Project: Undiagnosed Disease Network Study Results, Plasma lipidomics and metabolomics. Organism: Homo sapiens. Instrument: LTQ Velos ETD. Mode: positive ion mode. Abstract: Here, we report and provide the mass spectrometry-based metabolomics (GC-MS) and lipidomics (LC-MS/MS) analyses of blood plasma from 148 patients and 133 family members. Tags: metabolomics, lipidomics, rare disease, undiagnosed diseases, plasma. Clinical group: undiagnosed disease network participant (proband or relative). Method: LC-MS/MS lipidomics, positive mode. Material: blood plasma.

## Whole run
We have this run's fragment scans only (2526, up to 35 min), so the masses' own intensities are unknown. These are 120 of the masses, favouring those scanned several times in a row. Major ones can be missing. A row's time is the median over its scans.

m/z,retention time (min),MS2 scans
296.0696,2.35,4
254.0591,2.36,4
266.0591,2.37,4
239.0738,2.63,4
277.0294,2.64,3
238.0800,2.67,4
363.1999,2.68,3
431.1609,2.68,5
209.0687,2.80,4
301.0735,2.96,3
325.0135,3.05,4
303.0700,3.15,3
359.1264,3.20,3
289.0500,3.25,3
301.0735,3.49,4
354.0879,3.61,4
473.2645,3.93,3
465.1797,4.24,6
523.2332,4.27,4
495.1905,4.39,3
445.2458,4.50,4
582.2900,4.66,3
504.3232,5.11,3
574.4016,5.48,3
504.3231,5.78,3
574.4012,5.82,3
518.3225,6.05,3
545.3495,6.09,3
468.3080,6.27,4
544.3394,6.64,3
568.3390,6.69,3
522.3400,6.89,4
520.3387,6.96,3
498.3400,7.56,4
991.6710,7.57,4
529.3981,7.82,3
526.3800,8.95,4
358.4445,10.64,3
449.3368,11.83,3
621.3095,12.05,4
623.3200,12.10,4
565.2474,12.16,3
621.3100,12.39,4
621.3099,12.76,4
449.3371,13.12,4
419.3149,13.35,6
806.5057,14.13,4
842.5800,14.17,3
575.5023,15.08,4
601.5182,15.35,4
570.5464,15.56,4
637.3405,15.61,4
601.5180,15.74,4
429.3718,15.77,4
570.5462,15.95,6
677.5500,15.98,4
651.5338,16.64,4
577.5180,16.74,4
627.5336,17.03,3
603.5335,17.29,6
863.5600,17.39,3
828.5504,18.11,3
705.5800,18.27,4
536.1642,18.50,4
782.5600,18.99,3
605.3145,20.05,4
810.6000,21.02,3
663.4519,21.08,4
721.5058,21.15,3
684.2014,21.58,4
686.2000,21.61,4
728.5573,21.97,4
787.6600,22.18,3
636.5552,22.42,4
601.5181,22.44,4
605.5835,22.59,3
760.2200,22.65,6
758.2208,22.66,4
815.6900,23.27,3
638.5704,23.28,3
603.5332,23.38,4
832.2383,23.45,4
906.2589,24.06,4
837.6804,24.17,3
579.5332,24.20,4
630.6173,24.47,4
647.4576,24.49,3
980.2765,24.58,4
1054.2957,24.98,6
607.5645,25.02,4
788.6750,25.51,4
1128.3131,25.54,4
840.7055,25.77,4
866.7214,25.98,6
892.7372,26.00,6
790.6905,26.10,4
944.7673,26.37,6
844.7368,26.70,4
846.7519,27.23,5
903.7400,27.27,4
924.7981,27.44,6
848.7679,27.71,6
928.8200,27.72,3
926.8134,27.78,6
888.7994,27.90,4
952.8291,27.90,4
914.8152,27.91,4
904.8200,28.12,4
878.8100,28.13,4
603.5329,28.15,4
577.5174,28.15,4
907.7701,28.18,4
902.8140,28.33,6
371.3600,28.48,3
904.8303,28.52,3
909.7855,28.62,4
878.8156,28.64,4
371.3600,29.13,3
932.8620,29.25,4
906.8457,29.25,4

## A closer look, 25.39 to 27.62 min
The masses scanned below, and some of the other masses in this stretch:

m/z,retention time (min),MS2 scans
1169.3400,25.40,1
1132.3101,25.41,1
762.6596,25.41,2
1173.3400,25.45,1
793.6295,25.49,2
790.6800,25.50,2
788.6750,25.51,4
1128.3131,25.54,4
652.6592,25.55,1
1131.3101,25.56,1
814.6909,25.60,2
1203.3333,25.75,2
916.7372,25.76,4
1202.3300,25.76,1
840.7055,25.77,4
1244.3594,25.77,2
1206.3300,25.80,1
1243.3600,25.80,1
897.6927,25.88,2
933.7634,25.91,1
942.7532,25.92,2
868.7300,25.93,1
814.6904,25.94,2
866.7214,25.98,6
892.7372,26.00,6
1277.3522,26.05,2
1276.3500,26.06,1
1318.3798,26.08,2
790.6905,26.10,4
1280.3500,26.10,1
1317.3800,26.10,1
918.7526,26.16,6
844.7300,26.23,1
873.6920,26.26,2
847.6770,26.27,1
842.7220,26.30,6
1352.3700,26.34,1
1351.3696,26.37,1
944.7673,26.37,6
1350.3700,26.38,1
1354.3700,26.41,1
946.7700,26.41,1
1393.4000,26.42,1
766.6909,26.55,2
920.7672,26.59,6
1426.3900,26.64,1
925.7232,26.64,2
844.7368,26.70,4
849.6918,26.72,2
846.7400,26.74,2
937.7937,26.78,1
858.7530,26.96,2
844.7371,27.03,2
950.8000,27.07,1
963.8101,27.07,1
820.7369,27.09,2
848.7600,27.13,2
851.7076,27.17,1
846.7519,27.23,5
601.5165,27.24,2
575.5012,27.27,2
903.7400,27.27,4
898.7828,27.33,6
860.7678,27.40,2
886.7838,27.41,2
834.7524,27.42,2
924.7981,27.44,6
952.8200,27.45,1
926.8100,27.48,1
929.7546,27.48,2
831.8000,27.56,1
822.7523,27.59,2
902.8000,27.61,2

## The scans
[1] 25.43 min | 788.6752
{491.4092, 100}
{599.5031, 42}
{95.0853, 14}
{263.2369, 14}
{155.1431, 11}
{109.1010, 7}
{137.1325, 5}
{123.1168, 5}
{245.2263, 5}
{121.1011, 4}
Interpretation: Lipid: TG 46:4 (C49H86O6, [M+NH4]+). Only the total of carbons and double bonds is known.
Peaks:
599.5031 C39H67O4+
491.4092 C31H55O4+
263.2369 C18H31O+
245.2263 C18H29+
155.1431 C10H19O+
137.1325 C10H17+
123.1168 C9H15+
109.1010 C8H13+
95.0853 C7H11+

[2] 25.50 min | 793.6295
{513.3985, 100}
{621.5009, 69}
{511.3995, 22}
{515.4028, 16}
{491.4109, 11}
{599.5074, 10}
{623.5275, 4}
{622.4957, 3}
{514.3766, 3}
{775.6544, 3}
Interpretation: Comes out with scan 1, and together they fit one molecule, C49H86O6, as [M+NH4]+ there and [M+Na]+ here. So this ion is probably C49H86NaO6+.

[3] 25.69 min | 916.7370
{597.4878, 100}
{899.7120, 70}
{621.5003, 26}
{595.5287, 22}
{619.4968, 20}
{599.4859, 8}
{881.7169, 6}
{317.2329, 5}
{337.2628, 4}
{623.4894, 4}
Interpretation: Ion formula C59H98NO6+; adduct and structure open. (p = 1.00). Likely class: Glycerolipids.
Peaks:
899.7120 C59H95O6+
619.4968 C41H65NO3+•
597.4878 C39H65O4+
595.5287 C37H71O5+
317.2329 C17H33O5+

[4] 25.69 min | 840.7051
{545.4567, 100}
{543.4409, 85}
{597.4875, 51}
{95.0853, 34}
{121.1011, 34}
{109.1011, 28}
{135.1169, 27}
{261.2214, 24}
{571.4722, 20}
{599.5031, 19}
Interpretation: Level 3: TG 50:6 | C53H90O6 | [M+NH4]+.
Peaks:
599.5031 C39H67O4+
597.4875 C39H65O4+
571.4722 C37H63O4+
545.4567 C35H61O4+
543.4409 C35H59O4+
261.2214 C18H29O+
135.1169 C10H15+
121.1011 C9H13+
109.1011 C8H13+
95.0853 C7H11+

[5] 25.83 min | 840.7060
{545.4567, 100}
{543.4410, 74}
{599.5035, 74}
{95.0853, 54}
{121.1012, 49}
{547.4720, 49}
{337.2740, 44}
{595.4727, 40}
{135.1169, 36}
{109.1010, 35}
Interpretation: Lipid: TG 50:6 (C53H90O6, [M+NH4]+).
Peaks:
599.5035 C39H67O4+
595.4727 C39H63O4+
547.4720 C35H63O4+
545.4567 C35H61O4+
543.4410 C35H59O4+
337.2740 C21H37O3+
135.1169 C10H15+
121.1012 C9H13+
109.1010 C8H13+
95.0853 C7H11+

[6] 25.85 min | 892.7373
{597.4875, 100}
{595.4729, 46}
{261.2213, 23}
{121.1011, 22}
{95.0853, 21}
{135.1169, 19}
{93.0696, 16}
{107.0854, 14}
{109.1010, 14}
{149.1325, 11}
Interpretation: Lipid: TG 54:8 (C57H94O6, [M+NH4]+).
Peaks:
597.4875 C39H65O4+
595.4729 C39H63O4+
261.2213 C18H29O+
149.1325 C11H17+
135.1169 C10H15+
121.1011 C9H13+
109.1010 C8H13+
107.0854 C8H11+
95.0853 C7H11+
93.0696 C7H9+

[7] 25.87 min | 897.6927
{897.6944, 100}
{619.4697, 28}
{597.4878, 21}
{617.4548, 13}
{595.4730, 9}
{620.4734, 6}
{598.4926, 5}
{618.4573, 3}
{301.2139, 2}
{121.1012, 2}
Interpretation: Likely formula C57H94O6 ([M+Na]+, ion C57H94NaO6+). (p = 0.95). Likely class: Glycerolipids.
Peaks:
897.6944 precursor
597.4878 C39H65O4+
595.4730 C39H63O4+
301.2139 C18H30NaO2+
121.1012 C9H13+

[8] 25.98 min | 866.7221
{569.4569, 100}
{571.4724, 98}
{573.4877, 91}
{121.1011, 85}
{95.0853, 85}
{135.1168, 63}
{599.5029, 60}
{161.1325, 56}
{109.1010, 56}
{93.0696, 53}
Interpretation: Lipid: TG 52:7 (C55H92O6, [M+NH4]+). Sum composition; the individual chains are not resolved.
Peaks:
599.5029 C39H67O4+
573.4877 C37H65O4+
571.4724 C37H63O4+
569.4569 C37H61O4+
161.1325 C12H17+
135.1168 C10H15+
121.1011 C9H13+
109.1010 C8H13+
95.0853 C7H11+
93.0696 C7H9+

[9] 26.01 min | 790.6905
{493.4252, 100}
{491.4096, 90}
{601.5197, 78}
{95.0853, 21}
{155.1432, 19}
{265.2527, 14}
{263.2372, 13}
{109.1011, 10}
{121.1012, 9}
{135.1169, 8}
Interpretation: Level 3: TG 46:3 | C49H88O6 | [M+NH4]+.
Peaks:
601.5197 C39H69O4+
493.4252 C31H57O4+
491.4096 C31H55O4+
265.2527 C18H33O+
263.2372 C18H31O+
155.1432 C10H19O+
135.1169 C10H15+
121.1012 C9H13+
109.1011 C8H13+
95.0853 C7H11+

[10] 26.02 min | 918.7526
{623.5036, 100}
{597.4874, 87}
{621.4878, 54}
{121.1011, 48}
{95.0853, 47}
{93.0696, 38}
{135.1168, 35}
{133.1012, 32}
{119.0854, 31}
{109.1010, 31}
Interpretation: [M+NH4]+ of TG 56:9, C59H96O6 (rule-based lipid annotation).
Peaks:
623.5036 C41H67O4+
621.4878 C41H65O4+
597.4874 C39H65O4+
135.1168 C10H15+
133.1012 C10H13+
121.1011 C9H13+
119.0854 C9H11+
109.1010 C8H13+
95.0853 C7H11+
93.0696 C7H9+

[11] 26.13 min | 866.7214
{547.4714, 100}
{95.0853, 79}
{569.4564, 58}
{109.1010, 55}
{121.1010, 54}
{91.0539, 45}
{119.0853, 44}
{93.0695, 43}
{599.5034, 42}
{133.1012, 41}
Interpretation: Level 3: TG 52:7 | C55H92O6 | [M+NH4]+. Sum composition; the individual chains are not resolved.
Peaks:
599.5034 C39H67O4+
569.4564 C37H61O4+
547.4714 C35H63O4+
133.1012 C10H13+
121.1010 C9H13+
119.0853 C9H11+
109.1010 C8H13+
95.0853 C7H11+
93.0695 C7H9+
91.0539 C7H7+

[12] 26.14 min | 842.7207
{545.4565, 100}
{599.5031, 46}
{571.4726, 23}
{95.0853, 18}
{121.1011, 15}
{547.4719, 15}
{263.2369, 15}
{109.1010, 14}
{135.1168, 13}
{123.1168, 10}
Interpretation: [M+NH4]+ of TG 50:5, C53H92O6 (rule-based lipid annotation).
Peaks:
599.5031 C39H67O4+
571.4726 C37H63O4+
547.4719 C35H63O4+
545.4565 C35H61O4+
263.2369 C18H31O+
135.1168 C10H15+
123.1168 C9H15+
121.1011 C9H13+
109.1010 C8H13+
95.0853 C7H11+

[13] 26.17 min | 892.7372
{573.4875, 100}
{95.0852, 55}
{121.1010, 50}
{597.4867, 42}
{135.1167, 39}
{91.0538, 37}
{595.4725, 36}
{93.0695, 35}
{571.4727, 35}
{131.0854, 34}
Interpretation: triacylglycerol; TG 54:8; C57H94O6; [M+NH4]+.
Peaks:
597.4867 C39H65O4+
595.4725 C39H63O4+
573.4875 C37H65O4+
571.4727 C37H63O4+
135.1167 C10H15+
131.0854 C10H11+
121.1010 C9H13+
95.0852 C7H11+
93.0695 C7H9+
91.0538 C7H7+

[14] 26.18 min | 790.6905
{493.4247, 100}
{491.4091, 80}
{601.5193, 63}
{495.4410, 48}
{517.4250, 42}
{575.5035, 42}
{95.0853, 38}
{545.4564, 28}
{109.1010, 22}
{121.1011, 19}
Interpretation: [M+NH4]+ of TG 46:3, C49H88O6 (rule-based lipid annotation).
Peaks:
601.5193 C39H69O4+
575.5035 C37H67O4+
545.4564 C35H61O4+
517.4250 C33H57O4+
495.4410 C31H59O4+
493.4247 C31H57O4+
491.4091 C31H55O4+
121.1011 C9H13+
109.1010 C8H13+
95.0853 C7H11+

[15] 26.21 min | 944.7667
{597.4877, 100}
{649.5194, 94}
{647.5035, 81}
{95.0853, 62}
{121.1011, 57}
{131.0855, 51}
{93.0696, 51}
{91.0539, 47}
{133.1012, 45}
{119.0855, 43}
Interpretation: triacylglycerol; TG 58:10; C61H98O6; [M+NH4]+.
Peaks:
649.5194 C43H69O4+
647.5035 C43H67O4+
597.4877 C39H65O4+
133.1012 C10H13+
131.0855 C10H11+
121.1011 C9H13+
119.0855 C9H11+
95.0853 C7H11+
93.0696 C7H9+
91.0539 C7H7+

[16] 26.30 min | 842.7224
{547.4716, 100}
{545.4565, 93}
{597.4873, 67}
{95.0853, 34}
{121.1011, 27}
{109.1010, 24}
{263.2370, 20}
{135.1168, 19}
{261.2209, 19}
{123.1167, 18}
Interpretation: [M+NH4]+ of TG 50:5, C53H92O6 (rule-based lipid annotation). Sum composition; the individual chains are not resolved.
Peaks:
597.4873 C39H65O4+
547.4716 C35H63O4+
545.4565 C35H61O4+
263.2370 C18H31O+
261.2209 C18H29O+
135.1168 C10H15+
123.1167 C9H15+
121.1011 C9H13+
109.1010 C8H13+
95.0853 C7H11+

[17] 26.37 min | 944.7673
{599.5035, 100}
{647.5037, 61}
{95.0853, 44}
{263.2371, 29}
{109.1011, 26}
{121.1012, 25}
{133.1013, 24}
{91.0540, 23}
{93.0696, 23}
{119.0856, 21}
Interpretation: Level 3: TG 58:10 | C61H98O6 | [M+NH4]+. Only the total of carbons and double bonds is known.
Peaks:
647.5037 C43H67O4+
599.5035 C39H67O4+
263.2371 C18H31O+
133.1013 C10H13+
121.1012 C9H13+
119.0856 C9H11+
109.1011 C8H13+
95.0853 C7H11+
93.0696 C7H9+
91.0540 C7H7+

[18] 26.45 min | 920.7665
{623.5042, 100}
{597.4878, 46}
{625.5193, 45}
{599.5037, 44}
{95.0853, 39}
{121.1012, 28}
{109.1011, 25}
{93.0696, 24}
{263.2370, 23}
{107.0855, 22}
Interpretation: Level 3: TG 56:8 | C59H98O6 | [M+NH4]+. Only the total of carbons and double bonds is known.
Peaks:
625.5193 C41H69O4+
623.5042 C41H67O4+
599.5037 C39H67O4+
597.4878 C39H65O4+
263.2370 C18H31O+
121.1012 C9H13+
109.1011 C8H13+
107.0855 C8H11+
95.0853 C7H11+
93.0696 C7H9+

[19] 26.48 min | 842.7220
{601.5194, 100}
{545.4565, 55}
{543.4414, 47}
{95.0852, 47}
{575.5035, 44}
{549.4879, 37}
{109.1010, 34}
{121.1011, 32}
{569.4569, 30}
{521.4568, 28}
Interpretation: Level 3: TG 50:5 | C53H92O6 | [M+NH4]+. Sum composition; the individual chains are not resolved.
Peaks:
601.5194 C39H69O4+
575.5035 C37H67O4+
569.4569 C37H61O4+
549.4879 C35H65O4+
545.4565 C35H61O4+
543.4414 C35H59O4+
521.4568 C33H61O4+
121.1011 C9H13+
109.1010 C8H13+
95.0852 C7H11+

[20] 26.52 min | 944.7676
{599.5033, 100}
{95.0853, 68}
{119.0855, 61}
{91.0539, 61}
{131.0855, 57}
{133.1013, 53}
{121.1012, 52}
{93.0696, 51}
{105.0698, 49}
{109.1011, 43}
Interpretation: [M+NH4]+ of TG 58:10, C61H98O6 (rule-based lipid annotation). Sum composition; the individual chains are not resolved.
Peaks:
599.5033 C39H67O4+
133.1013 C10H13+
131.0855 C10H11+
121.1012 C9H13+
119.0855 C9H11+
109.1011 C8H13+
105.0698 C8H9+
95.0853 C7H11+
93.0696 C7H9+
91.0539 C7H7+

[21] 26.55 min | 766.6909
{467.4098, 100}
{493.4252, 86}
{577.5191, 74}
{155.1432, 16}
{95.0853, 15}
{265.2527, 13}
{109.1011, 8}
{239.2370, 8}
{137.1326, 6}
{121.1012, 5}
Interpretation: [M+NH4]+ of TG 44:1, C47H88O6 (rule-based lipid annotation).
Peaks:
577.5191 C37H69O4+
493.4252 C31H57O4+
467.4098 C29H55O4+
265.2527 C18H33O+
239.2370 C16H31O+
155.1432 C10H19O+
137.1326 C10H17+
121.1012 C9H13+
109.1011 C8H13+
95.0853 C7H11+

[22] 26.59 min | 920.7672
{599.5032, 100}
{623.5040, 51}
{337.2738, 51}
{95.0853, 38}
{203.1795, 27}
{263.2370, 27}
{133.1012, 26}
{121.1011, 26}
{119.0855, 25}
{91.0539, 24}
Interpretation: triacylglycerol; TG 56:8; C59H98O6; [M+NH4]+. Sum composition; the individual chains are not resolved.
Peaks:
623.5040 C41H67O4+
599.5032 C39H67O4+
337.2738 C21H37O3+
263.2370 C18H31O+
203.1795 C15H23+
133.1012 C10H13+
121.1011 C9H13+
119.0855 C9H11+
95.0853 C7H11+
91.0539 C7H7+

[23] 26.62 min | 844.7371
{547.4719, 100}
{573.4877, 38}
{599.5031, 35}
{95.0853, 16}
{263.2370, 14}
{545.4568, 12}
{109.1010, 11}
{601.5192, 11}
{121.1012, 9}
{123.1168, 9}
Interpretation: Lipid: TG 50:4 (C53H94O6, [M+NH4]+).
Peaks:
601.5192 C39H69O4+
599.5031 C39H67O4+
573.4877 C37H65O4+
547.4719 C35H63O4+
545.4568 C35H61O4+
263.2370 C18H31O+
123.1168 C9H15+
121.1012 C9H13+
109.1010 C8H13+
95.0853 C7H11+

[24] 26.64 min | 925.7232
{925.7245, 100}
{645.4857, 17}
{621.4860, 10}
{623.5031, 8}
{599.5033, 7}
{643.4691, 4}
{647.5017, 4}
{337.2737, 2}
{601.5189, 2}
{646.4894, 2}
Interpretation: Comes out with scan 18, and the two masses fit one molecule, C59H98O6, as [M+NH4]+ there and [M+Na]+ here. That would make the ion C59H98NaO6+.
Peaks:
925.7245 precursor
337.2737 C21H37O3+

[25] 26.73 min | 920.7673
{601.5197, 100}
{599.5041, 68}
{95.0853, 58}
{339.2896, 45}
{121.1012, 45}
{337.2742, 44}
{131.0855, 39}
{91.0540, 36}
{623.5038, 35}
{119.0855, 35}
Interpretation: triacylglycerol; TG 56:8; C59H98O6; [M+NH4]+.
Peaks:
623.5038 C41H67O4+
601.5197 C39H69O4+
599.5041 C39H67O4+
339.2896 C21H39O3+
337.2742 C21H37O3+
131.0855 C10H11+
121.1012 C9H13+
119.0855 C9H11+
95.0853 C7H11+
91.0540 C7H7+

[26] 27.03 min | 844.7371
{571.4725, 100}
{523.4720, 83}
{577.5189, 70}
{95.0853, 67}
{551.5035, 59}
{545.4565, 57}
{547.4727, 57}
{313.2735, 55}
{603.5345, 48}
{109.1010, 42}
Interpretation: Lipid: TG 50:4 (C53H94O6, [M+NH4]+).
Peaks:
603.5345 C39H71O4+
577.5189 C37H69O4+
571.4725 C37H63O4+
551.5035 C35H67O4+
547.4727 C35H63O4+
545.4565 C35H61O4+
523.4720 C33H63O4+
313.2735 C19H37O3+
109.1010 C8H13+
95.0853 C7H11+

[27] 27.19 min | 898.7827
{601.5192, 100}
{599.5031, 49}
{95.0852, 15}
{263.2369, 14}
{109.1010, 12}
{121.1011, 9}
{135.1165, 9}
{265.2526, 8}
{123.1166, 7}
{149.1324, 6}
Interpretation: Lipid: TG 54:5 (C57H100O6, [M+NH4]+). Only the total of carbons and double bonds is known.
Peaks:
601.5192 C39H69O4+
599.5031 C39H67O4+
265.2526 C18H33O+
263.2369 C18H31O+
149.1324 C11H17+
135.1165 C10H15+
123.1166 C9H15+
121.1011 C9H13+
109.1010 C8H13+
95.0852 C7H11+

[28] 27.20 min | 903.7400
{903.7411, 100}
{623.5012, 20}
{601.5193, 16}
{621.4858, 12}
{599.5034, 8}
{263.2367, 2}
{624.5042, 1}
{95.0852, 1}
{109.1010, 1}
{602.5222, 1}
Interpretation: Comes out with scan 27, and the two masses fit one molecule, C57H100O6, as [M+NH4]+ there and [M+Na]+ here. So this ion is probably C57H100NaO6+.
Peaks:
903.7411 precursor
601.5193 C39H69O4+
263.2367 C18H31O+
109.1010 C8H13+
95.0852 C7H11+

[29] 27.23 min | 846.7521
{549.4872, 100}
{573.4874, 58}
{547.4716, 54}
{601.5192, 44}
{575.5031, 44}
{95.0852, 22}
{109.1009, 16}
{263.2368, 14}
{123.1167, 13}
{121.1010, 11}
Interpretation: triacylglycerol; TG 50:3; C53H96O6; [M+NH4]+. Sum composition; the individual chains are not resolved.
Peaks:
601.5192 C39H69O4+
575.5031 C37H67O4+
573.4874 C37H65O4+
549.4872 C35H65O4+
547.4716 C35H63O4+
263.2368 C18H31O+
123.1167 C9H15+
121.1010 C9H13+
109.1009 C8H13+
95.0852 C7H11+

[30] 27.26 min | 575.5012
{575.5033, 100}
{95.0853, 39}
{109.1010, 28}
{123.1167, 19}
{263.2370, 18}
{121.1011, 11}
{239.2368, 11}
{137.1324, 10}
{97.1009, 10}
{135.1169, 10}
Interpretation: Likely formula C37H68O5 ([M+H-H2O]+, ion C37H67O4+). (p = 0.95). Likely class: Glycerolipids.
Peaks:
575.5033 precursor
263.2370 C18H31O+
239.2368 C16H31O+
137.1324 C10H17+
135.1169 C10H15+
123.1167 C9H15+
121.1011 C9H13+
109.1010 C8H13+
97.1009 C7H13+
95.0853 C7H11+

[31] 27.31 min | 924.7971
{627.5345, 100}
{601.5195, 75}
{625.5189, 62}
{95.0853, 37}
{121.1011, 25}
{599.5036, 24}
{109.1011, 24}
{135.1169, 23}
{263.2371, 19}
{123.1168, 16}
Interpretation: triacylglycerol; TG 56:6; C59H102O6; [M+NH4]+.
Peaks:
627.5345 C41H71O4+
625.5189 C41H69O4+
601.5195 C39H69O4+
599.5036 C39H67O4+
263.2371 C18H31O+
135.1169 C10H15+
123.1168 C9H15+
121.1011 C9H13+
109.1011 C8H13+
95.0853 C7H11+

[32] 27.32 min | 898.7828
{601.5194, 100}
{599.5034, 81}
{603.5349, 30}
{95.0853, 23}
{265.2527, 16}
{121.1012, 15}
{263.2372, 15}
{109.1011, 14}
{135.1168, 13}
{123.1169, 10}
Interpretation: Level 3: TG 54:5 | C57H100O6 | [M+NH4]+. Sum composition; the individual chains are not resolved.
Peaks:
603.5349 C39H71O4+
601.5194 C39H69O4+
599.5034 C39H67O4+
265.2527 C18H33O+
263.2372 C18H31O+
135.1168 C10H15+
123.1169 C9H15+
121.1012 C9H13+
109.1011 C8H13+
95.0853 C7H11+

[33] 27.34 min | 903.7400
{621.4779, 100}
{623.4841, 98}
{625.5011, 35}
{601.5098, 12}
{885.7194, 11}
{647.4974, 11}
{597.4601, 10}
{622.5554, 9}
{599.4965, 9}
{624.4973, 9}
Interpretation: Elutes with scan 27, and the two masses fit one molecule, C57H100O6, as [M+NH4]+ there and [M+Na]+ here. That would make the ion C57H100NaO6+.

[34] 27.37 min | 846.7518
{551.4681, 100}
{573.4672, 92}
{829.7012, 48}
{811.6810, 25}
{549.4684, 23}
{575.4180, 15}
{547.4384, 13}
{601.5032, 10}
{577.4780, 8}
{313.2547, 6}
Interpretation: Best ion formula, uncertain: C53H100NO6+. A better scan would help confirm this. Much of the strong signal is not assigned to this ion.

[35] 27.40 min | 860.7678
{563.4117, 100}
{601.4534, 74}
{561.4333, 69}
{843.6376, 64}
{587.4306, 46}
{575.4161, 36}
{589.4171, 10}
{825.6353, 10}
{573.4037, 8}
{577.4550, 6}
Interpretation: Ion formula C54H102NO6+; adduct and structure open. A better scan would help confirm this. Much of the strong signal is not assigned to this ion.

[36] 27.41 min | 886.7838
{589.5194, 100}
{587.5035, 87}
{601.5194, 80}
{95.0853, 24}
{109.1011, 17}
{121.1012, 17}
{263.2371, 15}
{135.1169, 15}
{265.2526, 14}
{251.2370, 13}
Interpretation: Lipid: TG 53:4 (C56H100O6, [M+NH4]+). Only the total of carbons and double bonds is known.
Peaks:
601.5194 C39H69O4+
589.5194 C38H69O4+
587.5035 C38H67O4+
265.2526 C18H33O+
263.2371 C18H31O+
251.2370 C17H31O+
135.1169 C10H15+
121.1012 C9H13+
109.1011 C8H13+
95.0853 C7H11+

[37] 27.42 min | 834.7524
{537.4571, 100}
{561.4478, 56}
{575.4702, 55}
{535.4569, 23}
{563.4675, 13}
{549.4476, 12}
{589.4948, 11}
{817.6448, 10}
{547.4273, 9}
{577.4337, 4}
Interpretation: Ion formula C52H100NO6+; adduct and structure open. A better scan would help confirm this. Much of the strong signal is not assigned to this ion.

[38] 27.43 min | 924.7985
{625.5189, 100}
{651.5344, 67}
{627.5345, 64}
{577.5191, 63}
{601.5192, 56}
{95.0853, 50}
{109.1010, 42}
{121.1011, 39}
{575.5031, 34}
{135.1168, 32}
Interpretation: [M+NH4]+ of TG 56:6, C59H102O6 (rule-based lipid annotation). Sum composition; the individual chains are not resolved.
Peaks:
651.5344 C43H71O4+
627.5345 C41H71O4+
625.5189 C41H69O4+
601.5192 C39H69O4+
577.5191 C37H69O4+
575.5031 C37H67O4+
135.1168 C10H15+
121.1011 C9H13+
109.1010 C8H13+
95.0853 C7H11+

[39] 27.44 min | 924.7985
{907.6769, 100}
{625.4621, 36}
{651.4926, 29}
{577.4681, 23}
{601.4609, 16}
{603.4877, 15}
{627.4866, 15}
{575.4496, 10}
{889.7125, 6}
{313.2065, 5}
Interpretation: Best ion formula, uncertain: C59H106NO6+. Much of the strong signal is not assigned to this ion.

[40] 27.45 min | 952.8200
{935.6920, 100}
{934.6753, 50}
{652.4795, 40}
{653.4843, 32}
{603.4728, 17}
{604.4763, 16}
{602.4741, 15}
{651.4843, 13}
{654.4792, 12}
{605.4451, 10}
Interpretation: Best ion formula, uncertain: C61H108NO6+. The selected precursor is its M+2 isotope peak.

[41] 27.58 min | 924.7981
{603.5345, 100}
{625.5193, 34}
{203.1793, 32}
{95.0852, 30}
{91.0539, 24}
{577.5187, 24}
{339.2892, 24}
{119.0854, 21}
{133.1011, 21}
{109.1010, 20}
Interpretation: Lipid: TG 56:6 (C59H102O6, [M+NH4]+).
Peaks:
625.5193 C41H69O4+
603.5345 C39H71O4+
577.5187 C37H69O4+
339.2892 C21H39O3+
203.1793 C15H23+
133.1011 C10H13+
119.0854 C9H11+
109.1010 C8H13+
95.0852 C7H11+
91.0539 C7H7+

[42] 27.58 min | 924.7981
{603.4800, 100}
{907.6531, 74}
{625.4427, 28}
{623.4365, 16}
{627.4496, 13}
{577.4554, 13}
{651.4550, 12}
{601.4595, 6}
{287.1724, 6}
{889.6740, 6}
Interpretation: Best ion formula, uncertain: C59H106NO6+. Much of the strong signal is not assigned to this ion.

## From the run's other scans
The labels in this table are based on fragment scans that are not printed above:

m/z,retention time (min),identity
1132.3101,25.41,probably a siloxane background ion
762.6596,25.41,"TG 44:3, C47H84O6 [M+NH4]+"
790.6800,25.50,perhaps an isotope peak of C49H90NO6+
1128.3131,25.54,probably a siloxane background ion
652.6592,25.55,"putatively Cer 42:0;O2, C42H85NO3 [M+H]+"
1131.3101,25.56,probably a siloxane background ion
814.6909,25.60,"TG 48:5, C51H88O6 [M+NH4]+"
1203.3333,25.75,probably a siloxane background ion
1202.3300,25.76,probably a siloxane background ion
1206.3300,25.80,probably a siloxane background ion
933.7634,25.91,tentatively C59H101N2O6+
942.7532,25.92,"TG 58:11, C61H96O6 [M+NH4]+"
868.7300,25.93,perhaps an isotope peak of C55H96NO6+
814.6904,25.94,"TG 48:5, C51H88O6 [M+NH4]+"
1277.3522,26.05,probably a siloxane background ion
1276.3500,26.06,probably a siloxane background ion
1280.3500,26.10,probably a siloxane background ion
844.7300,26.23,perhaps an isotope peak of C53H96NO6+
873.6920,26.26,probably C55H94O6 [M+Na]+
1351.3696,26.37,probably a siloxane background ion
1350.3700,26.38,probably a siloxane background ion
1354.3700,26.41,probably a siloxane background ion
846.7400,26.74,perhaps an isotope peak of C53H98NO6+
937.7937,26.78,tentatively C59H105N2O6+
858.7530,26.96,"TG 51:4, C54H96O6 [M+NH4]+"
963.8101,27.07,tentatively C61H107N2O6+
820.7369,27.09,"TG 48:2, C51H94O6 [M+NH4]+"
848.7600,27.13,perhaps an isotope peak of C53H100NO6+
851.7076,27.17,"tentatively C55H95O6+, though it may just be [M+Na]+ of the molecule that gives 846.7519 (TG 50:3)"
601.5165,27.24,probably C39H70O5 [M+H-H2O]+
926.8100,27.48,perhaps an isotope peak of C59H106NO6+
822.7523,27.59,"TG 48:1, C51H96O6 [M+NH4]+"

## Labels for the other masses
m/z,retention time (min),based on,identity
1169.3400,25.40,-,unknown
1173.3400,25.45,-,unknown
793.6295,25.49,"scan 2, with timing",probably [M+Na]+ of the molecule that gives 788.6750 (TG 46:4)
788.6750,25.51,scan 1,"TG 46:4, C49H86O6 [M+NH4]+"
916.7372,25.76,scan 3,C59H98NO6+
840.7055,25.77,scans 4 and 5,"TG 50:6, C53H90O6 [M+NH4]+"
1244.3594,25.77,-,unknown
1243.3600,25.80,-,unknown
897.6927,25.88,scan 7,probably C57H94O6 [M+Na]+
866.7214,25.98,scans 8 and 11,"TG 52:7, C55H92O6 [M+NH4]+"
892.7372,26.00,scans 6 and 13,"TG 54:8, C57H94O6 [M+NH4]+"
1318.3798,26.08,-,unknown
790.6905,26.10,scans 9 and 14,"TG 46:3, C49H88O6 [M+NH4]+"
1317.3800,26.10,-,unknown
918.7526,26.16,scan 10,"TG 56:9, C59H96O6 [M+NH4]+"
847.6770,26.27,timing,probably [M+Na]+ of the molecule that gives 842.7220 (TG 50:5)
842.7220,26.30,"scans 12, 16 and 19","TG 50:5, C53H92O6 [M+NH4]+"
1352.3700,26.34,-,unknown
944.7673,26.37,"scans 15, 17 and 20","TG 58:10, C61H98O6 [M+NH4]+"
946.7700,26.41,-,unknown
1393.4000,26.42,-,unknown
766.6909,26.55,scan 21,"TG 44:1, C47H88O6 [M+NH4]+"
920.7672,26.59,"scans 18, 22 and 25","TG 56:8, C59H98O6 [M+NH4]+"
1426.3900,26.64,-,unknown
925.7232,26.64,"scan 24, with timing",probably [M+Na]+ of the molecule that gives 920.7672 (TG 56:8)
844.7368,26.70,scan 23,"TG 50:4, C53H94O6 [M+NH4]+"
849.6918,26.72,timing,probably [M+Na]+ of the molecule that gives 844.7368 (TG 50:4)
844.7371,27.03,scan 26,"TG 50:4, C53H94O6 [M+NH4]+"
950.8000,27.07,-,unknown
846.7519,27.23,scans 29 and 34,"TG 50:3, C53H96O6 [M+NH4]+"
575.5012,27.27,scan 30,probably C37H68O5 [M+H-H2O]+
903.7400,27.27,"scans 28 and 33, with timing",probably [M+Na]+ of the molecule that gives 898.7828 (TG 54:5)
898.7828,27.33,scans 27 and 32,"TG 54:5, C57H100O6 [M+NH4]+"
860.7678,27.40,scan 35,probably C54H102NO6+ (the spectrum may be mixed)
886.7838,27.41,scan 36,"TG 53:4, C56H100O6 [M+NH4]+"
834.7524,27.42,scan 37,probably C52H100NO6+ (the spectrum may be mixed)
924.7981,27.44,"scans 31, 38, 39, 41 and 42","TG 56:6, C59H102O6 [M+NH4]+"
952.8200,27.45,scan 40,perhaps an isotope peak of C61H108NO6+
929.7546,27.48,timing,probably [M+Na]+ of the molecule that gives 924.7981 (TG 56:6)
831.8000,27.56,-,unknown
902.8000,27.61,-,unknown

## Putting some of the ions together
- At 25.51 min, 2 masses probably come from one molecule, TG 46:4 (C49H86O6): 788.6750 [M+NH4]+ and 793.6295 [M+Na]+.
- At 26.30 min, 2 masses probably come from one molecule, TG 50:5 (C53H92O6): 842.7220 [M+NH4]+ and 847.6770 [M+Na]+.
- At 26.59 min, 2 masses probably come from one molecule, TG 56:8 (C59H98O6): 920.7672 [M+NH4]+ and 925.7232 [M+Na]+.
- At 26.70 min, 2 masses probably come from one molecule, TG 50:4 (C53H94O6): 844.7368 [M+NH4]+ and 849.6918 [M+Na]+.
- At 27.33 min, 2 masses probably come from one molecule, TG 54:5 (C57H100O6): 898.7828 [M+NH4]+ and 903.7400 [M+Na]+.
- At 27.44 min, 2 masses probably come from one molecule, TG 56:6 (C59H102O6): 924.7981 [M+NH4]+ and 929.7546 [M+Na]+.